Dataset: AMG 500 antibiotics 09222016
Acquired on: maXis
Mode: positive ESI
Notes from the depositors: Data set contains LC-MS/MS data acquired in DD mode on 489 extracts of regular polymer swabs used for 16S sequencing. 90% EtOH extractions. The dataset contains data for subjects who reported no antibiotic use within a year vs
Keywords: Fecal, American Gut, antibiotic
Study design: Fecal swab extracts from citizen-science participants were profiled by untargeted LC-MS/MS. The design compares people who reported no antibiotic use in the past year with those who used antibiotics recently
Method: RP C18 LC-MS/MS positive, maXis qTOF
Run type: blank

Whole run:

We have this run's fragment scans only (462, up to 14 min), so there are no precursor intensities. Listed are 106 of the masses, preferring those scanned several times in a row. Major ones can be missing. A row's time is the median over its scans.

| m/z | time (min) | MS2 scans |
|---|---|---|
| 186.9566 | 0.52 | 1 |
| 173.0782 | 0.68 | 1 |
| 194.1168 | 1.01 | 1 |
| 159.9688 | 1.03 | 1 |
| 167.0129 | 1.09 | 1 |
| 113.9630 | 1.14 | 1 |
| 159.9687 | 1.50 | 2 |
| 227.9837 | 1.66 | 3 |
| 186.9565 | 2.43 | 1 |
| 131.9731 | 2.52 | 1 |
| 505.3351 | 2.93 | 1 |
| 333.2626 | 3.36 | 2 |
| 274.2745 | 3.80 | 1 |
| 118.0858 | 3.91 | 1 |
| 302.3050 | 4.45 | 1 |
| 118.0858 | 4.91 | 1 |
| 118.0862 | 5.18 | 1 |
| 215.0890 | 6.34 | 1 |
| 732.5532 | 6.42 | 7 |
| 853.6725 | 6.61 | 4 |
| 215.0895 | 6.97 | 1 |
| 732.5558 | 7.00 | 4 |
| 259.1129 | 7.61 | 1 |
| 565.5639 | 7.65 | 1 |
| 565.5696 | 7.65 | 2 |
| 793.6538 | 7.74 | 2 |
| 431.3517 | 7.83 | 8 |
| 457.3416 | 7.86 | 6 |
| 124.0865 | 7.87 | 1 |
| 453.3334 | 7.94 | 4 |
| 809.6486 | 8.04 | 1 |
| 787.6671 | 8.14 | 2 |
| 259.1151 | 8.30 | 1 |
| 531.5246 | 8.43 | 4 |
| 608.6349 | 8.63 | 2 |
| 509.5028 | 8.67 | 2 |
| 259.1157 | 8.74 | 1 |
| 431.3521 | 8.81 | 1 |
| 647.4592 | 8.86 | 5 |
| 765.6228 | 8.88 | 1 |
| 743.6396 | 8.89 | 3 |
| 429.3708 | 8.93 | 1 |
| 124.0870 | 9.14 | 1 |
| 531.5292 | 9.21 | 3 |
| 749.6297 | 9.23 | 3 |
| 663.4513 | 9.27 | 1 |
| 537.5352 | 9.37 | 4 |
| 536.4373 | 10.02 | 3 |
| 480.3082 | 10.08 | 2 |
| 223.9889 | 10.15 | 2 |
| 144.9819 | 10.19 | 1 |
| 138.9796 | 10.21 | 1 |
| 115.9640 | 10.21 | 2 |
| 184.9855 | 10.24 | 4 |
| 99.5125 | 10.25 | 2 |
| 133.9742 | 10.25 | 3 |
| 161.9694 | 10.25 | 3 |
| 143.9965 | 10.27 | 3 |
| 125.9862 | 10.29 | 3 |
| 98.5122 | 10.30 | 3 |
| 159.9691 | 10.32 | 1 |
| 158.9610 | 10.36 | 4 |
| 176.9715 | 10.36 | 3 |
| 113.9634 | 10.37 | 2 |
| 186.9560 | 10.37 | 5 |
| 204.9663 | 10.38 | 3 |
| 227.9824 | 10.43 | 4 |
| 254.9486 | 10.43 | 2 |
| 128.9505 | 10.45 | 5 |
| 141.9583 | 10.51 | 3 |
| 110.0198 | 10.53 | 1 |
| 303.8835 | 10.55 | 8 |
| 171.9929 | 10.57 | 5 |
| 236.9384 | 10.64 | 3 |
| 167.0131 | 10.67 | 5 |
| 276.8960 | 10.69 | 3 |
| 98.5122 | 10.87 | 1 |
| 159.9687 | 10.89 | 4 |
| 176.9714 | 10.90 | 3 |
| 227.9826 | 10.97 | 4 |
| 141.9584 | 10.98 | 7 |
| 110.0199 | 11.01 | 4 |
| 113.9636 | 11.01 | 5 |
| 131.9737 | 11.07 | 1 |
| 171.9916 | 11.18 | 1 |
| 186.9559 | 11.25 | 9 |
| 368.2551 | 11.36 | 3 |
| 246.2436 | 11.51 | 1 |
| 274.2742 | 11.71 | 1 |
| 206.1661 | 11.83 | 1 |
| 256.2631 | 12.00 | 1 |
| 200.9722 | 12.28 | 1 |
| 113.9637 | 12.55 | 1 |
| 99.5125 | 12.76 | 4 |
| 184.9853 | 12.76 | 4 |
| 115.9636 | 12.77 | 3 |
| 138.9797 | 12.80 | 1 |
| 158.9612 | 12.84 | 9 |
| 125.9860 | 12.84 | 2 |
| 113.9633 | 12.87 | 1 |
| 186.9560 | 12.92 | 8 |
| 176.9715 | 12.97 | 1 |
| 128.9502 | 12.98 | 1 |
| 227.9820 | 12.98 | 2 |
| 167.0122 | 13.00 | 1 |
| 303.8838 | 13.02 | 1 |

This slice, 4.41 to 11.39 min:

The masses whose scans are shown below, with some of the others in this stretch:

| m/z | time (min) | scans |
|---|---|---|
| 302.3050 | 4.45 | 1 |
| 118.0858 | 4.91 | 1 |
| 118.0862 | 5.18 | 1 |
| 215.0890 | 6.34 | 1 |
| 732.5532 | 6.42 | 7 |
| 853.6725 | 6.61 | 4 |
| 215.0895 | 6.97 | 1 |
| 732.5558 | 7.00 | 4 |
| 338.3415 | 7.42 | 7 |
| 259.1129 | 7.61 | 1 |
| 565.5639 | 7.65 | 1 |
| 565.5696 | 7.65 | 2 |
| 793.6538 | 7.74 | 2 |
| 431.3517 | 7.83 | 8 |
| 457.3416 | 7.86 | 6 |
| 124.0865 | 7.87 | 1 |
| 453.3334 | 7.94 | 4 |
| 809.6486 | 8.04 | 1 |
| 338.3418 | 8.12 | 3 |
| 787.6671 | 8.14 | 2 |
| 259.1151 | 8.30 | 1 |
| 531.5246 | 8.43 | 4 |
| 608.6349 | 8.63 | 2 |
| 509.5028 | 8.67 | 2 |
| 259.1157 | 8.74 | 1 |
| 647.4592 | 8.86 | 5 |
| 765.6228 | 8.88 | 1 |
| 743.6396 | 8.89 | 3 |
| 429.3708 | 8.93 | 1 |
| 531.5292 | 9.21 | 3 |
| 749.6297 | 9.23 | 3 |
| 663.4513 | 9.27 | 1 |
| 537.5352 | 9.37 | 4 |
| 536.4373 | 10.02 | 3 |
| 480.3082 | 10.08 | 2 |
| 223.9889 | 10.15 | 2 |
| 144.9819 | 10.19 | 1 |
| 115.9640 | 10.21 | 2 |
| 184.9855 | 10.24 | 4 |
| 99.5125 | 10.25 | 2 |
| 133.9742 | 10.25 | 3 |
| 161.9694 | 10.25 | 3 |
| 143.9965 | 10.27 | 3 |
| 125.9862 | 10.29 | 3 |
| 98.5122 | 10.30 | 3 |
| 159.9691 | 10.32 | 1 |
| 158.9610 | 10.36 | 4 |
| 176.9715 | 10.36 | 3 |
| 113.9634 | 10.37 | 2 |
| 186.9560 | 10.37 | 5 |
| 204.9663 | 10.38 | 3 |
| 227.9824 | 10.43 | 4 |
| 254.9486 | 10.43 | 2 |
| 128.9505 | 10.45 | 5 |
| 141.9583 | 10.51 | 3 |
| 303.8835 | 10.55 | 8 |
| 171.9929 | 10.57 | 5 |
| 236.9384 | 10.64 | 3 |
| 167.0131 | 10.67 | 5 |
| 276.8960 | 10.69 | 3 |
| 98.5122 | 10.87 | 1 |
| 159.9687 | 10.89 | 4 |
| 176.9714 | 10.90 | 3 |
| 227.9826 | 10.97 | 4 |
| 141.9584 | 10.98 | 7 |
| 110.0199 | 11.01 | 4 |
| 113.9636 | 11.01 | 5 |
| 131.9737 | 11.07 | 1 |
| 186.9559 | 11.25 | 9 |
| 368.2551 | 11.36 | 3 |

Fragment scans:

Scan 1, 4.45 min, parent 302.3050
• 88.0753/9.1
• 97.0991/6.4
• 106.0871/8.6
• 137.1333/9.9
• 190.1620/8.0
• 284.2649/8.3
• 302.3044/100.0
Composition C18H40NO2+; not identified further. Confidence 0.98.
Assigned peaks:
302.3044 precursor
137.1333 C10H17+
106.0871 C4H12NO2+
88.0753 C4H10NO+

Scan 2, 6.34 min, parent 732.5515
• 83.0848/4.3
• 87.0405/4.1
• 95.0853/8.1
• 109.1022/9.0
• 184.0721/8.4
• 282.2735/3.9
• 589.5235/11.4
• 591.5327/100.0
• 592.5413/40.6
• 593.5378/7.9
Composition C40H79NO8P+; not identified further. Confidence 1.00. Likely class: Glycerophospholipids.
Assigned peaks:
592.5413 C34H75NO4P+
591.5327 C38H71O4+
184.0721 C5H15NO4P+
95.0853 C7H11+
83.0848 C6H11+

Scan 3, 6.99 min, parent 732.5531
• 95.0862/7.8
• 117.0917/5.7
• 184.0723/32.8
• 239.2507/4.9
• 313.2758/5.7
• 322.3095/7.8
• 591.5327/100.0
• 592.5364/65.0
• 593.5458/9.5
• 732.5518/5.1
Composition C40H79NO8P+; not identified further. Confidence 1.00. Likely class: Glycerophospholipids.
Assigned peaks:
732.5518 precursor
591.5327 C38H71O4+
322.3095 C21H40NO+
184.0723 C5H15NO4P+
117.0917 C6H13O2+
95.0862 C7H11+

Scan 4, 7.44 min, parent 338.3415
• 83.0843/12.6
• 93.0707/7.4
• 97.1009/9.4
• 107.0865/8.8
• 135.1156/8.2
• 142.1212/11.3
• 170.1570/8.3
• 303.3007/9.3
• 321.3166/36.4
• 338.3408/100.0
Composition C22H44NO+; not identified further. This scan alone may not settle the call.

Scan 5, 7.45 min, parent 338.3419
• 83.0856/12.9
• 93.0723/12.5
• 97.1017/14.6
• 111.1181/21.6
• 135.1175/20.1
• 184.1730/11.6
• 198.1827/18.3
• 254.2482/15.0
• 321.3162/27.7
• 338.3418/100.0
Composition C22H44NO+; not identified further.

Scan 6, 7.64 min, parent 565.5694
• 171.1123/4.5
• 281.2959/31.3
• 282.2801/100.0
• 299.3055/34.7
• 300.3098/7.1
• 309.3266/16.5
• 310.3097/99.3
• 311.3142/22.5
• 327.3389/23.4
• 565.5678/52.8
[M+H]+ of C36H72N2O2; probably N-[2-(hexadecanoylamino)ethyl]octadecanamide, CCCCCCCCCCCCCCCCCC(=O)NCCNC(=O)CCCCCCCCCCCCCCC or a near isomer. Confidence 0.72.
Assigned peaks:
565.5678 precursor
327.3389 C20H43N2O+
310.3097 C20H40NO+
309.3266 C20H41N2+
299.3055 C18H39N2O+
282.2801 C18H36NO+
281.2959 C18H37N2+
171.1123 C8H15N2O2+

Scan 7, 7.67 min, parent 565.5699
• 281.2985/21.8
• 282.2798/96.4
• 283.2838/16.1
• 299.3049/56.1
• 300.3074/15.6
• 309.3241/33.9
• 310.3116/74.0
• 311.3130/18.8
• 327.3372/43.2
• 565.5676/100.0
[M+H]+ of C36H72N2O2; probably N-[2-(hexadecanoylamino)ethyl]octadecanamide, CCCCCCCCCCCCCCCCCC(=O)NCCNC(=O)CCCCCCCCCCCCCCC or a near isomer. Confidence 0.71.
Assigned peaks:
565.5676 precursor
327.3372 C20H43N2O+
310.3116 C20H40NO+
299.3049 C18H39N2O+
282.2798 C18H36NO+

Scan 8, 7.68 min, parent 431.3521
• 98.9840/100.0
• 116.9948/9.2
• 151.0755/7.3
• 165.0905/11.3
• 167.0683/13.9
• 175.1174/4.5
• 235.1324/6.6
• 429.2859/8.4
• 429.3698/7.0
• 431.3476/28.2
Best ion formula, uncertain: C28H47O3+. This scan alone may not settle the call. Much of the strong signal is not assigned to this ion.

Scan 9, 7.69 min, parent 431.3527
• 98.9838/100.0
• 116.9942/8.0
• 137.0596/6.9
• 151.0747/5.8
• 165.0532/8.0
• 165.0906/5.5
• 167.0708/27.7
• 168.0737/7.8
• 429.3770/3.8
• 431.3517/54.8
Composition C28H47O3+; not identified further. This scan alone may not settle the call. Much of the strong signal is not assigned to this ion.

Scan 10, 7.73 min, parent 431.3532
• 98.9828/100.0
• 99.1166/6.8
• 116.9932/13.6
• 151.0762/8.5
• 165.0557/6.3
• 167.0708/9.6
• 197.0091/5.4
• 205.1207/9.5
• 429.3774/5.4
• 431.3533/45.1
Composition C28H47O3+; not identified further. This scan alone may not settle the call. Much of the strong signal is not assigned to this ion.

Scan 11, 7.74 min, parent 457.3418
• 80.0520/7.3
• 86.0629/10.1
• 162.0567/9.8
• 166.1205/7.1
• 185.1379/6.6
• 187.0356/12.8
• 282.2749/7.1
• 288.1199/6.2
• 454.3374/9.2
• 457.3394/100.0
Best ion formula, uncertain: C24H51NaO4P+. Another ion of the same compound would help confirm this.

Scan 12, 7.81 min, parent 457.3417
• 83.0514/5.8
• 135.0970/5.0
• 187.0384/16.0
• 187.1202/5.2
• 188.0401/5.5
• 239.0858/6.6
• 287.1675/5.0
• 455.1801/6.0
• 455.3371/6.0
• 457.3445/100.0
Composition C24H51NaO4P+; not identified further. Another ion of the same compound would help confirm this.

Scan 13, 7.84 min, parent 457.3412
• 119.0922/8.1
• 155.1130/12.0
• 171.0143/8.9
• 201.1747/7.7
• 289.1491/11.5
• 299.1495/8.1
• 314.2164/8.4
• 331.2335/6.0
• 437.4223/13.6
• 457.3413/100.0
Best ion formula, uncertain: C24H51NaO4P+. Another ion of the same compound would help confirm this.

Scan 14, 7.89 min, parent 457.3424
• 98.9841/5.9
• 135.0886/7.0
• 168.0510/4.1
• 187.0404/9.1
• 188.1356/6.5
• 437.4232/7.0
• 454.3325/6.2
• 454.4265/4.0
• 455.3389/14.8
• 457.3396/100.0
Best ion formula, uncertain: C24H51NaO4P+. Another ion of the same compound would help confirm this.

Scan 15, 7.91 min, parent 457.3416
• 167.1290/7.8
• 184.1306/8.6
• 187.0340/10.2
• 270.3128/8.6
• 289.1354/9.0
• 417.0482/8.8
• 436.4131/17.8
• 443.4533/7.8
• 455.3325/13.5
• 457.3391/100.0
Best ion formula, uncertain: C24H51NaO4P+. Another ion of the same compound would help confirm this.

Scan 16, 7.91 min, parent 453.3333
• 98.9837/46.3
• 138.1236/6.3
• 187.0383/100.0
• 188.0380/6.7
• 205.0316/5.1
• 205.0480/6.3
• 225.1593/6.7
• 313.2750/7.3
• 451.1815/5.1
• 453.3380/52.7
Best ion formula, uncertain: C30H45O3+. This scan alone may not settle the call. Confidence 0.67.
Assigned peaks:
453.3380 precursor
313.2750 C19H37O3+
187.0383 C11H7O3+

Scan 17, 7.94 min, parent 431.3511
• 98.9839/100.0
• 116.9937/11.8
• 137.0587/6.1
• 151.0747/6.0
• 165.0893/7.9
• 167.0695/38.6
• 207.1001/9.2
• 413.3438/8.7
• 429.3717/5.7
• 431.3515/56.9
Best ion formula, uncertain: C28H47O3+. This scan alone may not settle the call. Much of the strong signal is not assigned to this ion.

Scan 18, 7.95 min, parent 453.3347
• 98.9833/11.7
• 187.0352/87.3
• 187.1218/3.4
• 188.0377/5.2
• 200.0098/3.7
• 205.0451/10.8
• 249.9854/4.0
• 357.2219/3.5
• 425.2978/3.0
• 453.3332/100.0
Best ion formula, uncertain: C30H45O3+. This scan alone may not settle the call. Much of the strong signal is not assigned to this ion.

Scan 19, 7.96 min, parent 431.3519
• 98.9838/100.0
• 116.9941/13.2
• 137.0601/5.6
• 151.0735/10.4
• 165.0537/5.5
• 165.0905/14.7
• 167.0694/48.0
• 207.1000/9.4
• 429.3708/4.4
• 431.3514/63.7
Best ion formula, uncertain: C28H47O3+. This scan alone may not settle the call.

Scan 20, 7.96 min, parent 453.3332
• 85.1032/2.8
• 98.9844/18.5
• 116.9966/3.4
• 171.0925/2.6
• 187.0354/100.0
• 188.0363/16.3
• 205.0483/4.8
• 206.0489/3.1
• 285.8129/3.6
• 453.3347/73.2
Best ion formula, uncertain: C30H45O3+. This scan alone may not settle the call. Much of the strong signal is not assigned to this ion.

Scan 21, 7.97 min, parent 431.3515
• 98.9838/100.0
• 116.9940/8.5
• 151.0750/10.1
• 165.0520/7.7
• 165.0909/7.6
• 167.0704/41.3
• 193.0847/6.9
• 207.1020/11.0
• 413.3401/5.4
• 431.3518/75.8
Best ion formula, uncertain: C28H47O3+. This scan alone may not settle the call.

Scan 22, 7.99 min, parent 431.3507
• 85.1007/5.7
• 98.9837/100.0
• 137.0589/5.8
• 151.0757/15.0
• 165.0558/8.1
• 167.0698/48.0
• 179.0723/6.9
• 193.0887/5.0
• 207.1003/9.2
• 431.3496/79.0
Best ion formula, uncertain: C28H47O3+. This scan alone may not settle the call.

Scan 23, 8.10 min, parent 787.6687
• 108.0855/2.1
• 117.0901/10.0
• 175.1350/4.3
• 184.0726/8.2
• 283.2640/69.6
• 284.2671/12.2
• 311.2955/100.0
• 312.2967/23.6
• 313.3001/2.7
Tentatively CCCCCCCCCCCCCCCCCC(=O)OCCOCCOCCOCCOCCOCCOC(=O)CCCCCCCCCCCCCCC or a related isomer (C46H90O9, [M+H]+). Confidence 0.64.
Assigned peaks:
311.2955 C20H39O2+
283.2640 C18H35O2+
117.0901 C6H13O2+

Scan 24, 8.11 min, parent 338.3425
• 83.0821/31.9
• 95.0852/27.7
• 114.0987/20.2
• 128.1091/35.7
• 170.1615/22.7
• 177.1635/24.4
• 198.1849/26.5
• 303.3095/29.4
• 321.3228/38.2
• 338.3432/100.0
Best ion formula, uncertain: C22H44NO+. Much of the strong signal is not assigned to this ion.

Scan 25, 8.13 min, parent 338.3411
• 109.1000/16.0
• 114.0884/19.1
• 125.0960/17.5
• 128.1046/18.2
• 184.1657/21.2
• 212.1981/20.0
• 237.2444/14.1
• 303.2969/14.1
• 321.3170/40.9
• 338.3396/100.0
A weak lead: FA 22:1 amide, C22H43NO, [M+H]+.

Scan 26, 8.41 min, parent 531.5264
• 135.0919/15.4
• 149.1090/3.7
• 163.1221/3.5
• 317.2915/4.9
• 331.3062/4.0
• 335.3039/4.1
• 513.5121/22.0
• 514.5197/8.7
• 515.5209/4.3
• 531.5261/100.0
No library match. Formula candidates: C35H67N2O+ 0.32.

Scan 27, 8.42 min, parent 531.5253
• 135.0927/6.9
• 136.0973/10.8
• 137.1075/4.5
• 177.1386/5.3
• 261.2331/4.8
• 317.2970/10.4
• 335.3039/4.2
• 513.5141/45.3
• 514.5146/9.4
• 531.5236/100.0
Best ion formula, uncertain: C35H67N2O+. Confidence 0.58.
Assigned peaks:
531.5236 precursor
513.5141 C35H65N2+
335.3039 C21H39N2O+
317.2970 C21H37N2+
261.2331 C17H29N2+
177.1386 C11H17N2+
137.1075 C8H13N2+

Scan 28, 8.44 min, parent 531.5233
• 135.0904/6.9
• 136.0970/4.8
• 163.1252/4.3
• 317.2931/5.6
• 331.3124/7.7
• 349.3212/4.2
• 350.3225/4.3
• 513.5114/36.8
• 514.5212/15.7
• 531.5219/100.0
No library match. Formula candidates: C35H67N2O+ 0.74. The first would be C35H66N2O as [M+H]+. Under C35H67N2O+: peaks explained: 513.5114 C35H65N2+, 349.3212 C22H41N2O+, 331.3124 C22H39N2+, 317.2931 C21H37N2+. Neutral losses: H2O to 513.5114.

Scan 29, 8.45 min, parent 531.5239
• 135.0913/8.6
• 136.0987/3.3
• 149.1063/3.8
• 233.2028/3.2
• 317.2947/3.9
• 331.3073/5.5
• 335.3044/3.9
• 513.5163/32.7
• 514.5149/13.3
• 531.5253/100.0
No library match. Formula: undetermined.

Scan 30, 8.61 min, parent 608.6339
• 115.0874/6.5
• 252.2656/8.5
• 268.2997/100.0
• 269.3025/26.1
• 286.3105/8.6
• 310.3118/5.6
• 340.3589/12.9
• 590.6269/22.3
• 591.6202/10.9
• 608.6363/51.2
C40H82NO2+; most likely C40H81NO2 as [M+H]+. No structure assigned. Confidence 0.92.
Assigned peaks:
608.6363 precursor
590.6269 C40H80NO+
340.3589 C22H46NO+
310.3118 C20H40NO+
286.3105 C18H40NO+
268.2997 C18H38N+
Ranked candidates for C40H81NO2 [M+H]+:
N-[(2S,3R)-3-hydroxyoctadecan-2-yl]docosanamide, CCCCCCCCCCCCCCCCCCCCCC(=O)NC(C)C(O)CCCCCCCCCCCCCCC, p=0.21
CCCCCCCCCCCCCCCCCCCCCC(=O)NC(CO)CCCCCCCCCCCCCCCC (in silico), p=0.03
other, p=0.76

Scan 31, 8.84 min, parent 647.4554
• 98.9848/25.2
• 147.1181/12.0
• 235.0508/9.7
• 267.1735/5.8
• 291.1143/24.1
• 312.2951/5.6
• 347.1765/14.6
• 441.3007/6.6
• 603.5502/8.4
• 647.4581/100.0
Best ion formula, uncertain: C42H64O3P+. This scan alone may not settle the call.

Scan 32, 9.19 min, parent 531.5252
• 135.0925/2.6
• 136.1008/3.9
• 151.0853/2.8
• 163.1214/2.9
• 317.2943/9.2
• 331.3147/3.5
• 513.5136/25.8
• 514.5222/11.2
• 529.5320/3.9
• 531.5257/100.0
Best ion formula, uncertain: C35H67N2O+. Confidence 0.58.
Assigned peaks:
531.5257 precursor
514.5222 C35H66N2+•
513.5136 C35H65N2+
317.2943 C21H37N2+
135.0925 C8H11N2+

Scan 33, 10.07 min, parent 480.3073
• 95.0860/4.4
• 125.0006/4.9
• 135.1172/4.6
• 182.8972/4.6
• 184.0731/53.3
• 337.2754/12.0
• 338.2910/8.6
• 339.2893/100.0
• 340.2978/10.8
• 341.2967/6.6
Composition C23H47NO7P+; not identified further. Confidence 1.00. Likely class: Glycerophospholipids.
Assigned peaks:
339.2893 C21H39O3+
337.2754 C21H37O3+
184.0731 C5H15NO4P+
135.1172 C10H15+
125.0006 C2H6O4P+
95.0860 C7H11+

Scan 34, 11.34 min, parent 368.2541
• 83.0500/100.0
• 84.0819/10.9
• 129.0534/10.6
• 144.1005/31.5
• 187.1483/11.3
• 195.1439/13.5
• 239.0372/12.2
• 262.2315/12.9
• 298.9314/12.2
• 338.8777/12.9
C19H34N3O4+; most likely C19H33N3O4 as [M+H]+. No structure assigned. Confidence 0.78.
Assigned peaks:
187.1483 C14H19+
83.0500 C5H7O+

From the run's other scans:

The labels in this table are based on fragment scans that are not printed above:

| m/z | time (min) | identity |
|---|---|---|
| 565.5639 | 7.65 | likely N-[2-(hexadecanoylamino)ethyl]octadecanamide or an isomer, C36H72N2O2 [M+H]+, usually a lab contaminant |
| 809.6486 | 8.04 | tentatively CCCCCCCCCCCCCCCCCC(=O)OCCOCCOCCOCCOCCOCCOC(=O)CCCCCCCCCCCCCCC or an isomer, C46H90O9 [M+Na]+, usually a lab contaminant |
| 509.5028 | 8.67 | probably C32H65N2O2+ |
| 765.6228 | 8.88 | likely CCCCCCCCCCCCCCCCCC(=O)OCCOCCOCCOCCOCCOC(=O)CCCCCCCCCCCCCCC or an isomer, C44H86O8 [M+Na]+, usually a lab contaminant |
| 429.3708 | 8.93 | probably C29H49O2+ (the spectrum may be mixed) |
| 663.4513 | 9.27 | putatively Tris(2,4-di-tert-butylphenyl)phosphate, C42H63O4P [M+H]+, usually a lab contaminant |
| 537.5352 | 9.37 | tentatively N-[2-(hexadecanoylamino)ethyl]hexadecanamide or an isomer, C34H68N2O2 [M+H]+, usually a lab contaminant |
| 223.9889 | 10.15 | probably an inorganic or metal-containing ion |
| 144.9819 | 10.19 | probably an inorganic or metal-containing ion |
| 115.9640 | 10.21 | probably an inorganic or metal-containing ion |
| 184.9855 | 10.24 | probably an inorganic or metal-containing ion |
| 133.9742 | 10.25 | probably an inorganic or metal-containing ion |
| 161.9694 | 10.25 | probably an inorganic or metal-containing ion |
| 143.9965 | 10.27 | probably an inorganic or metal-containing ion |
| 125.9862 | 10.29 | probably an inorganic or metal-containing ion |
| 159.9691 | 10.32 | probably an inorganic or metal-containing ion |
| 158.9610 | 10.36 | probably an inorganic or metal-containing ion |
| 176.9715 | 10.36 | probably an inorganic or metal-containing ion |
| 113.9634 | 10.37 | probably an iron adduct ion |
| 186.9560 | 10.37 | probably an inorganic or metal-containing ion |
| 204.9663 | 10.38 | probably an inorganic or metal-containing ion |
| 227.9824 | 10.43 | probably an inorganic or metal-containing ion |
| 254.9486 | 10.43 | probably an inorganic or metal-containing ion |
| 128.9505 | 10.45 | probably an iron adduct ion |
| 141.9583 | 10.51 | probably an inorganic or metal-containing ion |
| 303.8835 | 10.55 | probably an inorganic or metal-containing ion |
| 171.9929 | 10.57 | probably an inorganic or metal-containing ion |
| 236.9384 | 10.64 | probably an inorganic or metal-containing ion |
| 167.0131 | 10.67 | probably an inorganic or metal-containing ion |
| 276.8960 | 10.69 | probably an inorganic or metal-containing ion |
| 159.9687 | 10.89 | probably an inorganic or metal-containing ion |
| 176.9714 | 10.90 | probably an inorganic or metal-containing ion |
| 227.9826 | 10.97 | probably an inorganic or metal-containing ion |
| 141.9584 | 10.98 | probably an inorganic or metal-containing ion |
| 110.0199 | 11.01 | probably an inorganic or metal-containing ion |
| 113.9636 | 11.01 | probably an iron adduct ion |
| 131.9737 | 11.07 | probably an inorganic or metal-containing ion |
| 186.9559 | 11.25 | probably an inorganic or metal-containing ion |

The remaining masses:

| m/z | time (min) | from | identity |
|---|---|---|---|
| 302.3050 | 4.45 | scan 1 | C18H40NO2+ |
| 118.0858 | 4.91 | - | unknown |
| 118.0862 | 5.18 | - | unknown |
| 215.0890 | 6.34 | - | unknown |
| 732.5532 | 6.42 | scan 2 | C40H79NO8P+ |
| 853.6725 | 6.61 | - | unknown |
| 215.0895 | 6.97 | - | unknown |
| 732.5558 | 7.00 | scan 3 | C40H79NO8P+ |
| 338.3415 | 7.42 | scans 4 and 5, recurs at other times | probably C22H44NO+ (perhaps background, or a peak's tail) |
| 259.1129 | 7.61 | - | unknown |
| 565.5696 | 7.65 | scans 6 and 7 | likely N-[2-(hexadecanoylamino)ethyl]octadecanamide or an isomer, C36H72N2O2 [M+H]+, usually a lab contaminant |
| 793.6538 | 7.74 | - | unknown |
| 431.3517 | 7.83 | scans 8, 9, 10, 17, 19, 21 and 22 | tentatively C28H47O3+ (the spectrum may be mixed) |
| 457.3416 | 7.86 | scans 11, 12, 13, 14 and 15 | tentatively C24H51NaO4P+ |
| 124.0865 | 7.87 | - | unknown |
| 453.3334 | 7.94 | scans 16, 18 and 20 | tentatively C30H45O3+ |
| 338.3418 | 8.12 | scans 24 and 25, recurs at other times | tentatively FA 22:1 amide, C22H43NO [M+H]+, usually a lab contaminant (perhaps background, or a peak's tail) |
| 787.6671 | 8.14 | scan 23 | tentatively CCCCCCCCCCCCCCCCCC(=O)OCCOCCOCCOCCOCCOCCOC(=O)CCCCCCCCCCCCCCC or an isomer, C46H90O9 [M+H]+, usually a lab contaminant |
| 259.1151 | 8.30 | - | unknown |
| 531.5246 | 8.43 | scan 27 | tentatively C35H67N2O+ |
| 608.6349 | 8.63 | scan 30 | probably C40H81NO2 [M+H]+ |
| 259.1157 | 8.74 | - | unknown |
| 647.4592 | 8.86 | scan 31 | tentatively C42H64O3P+ |
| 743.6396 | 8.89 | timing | probably [M+H]+ of the molecule that gives 765.6228 (C44H86O8), usually a lab contaminant |
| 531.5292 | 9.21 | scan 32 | tentatively C35H67N2O+ |
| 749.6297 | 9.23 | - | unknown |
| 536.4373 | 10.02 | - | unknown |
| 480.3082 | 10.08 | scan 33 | C23H47NO7P+ |
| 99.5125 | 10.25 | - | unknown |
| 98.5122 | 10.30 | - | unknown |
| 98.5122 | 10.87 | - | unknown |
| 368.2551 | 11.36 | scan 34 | probably C19H33N3O4 [M+H]+ |

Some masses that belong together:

- At 8.88 min, 2 masses probably come from one molecule, likely CCCCCCCCCCCCCCCCCC(=O)OCCOCCOCCOCCOCCOC(=O)CCCCCCCCCCCCCCC or an isomer (C44H86O8), usually a lab contaminant: 765.6228 [M+Na]+ and 743.6396 [M+H]+.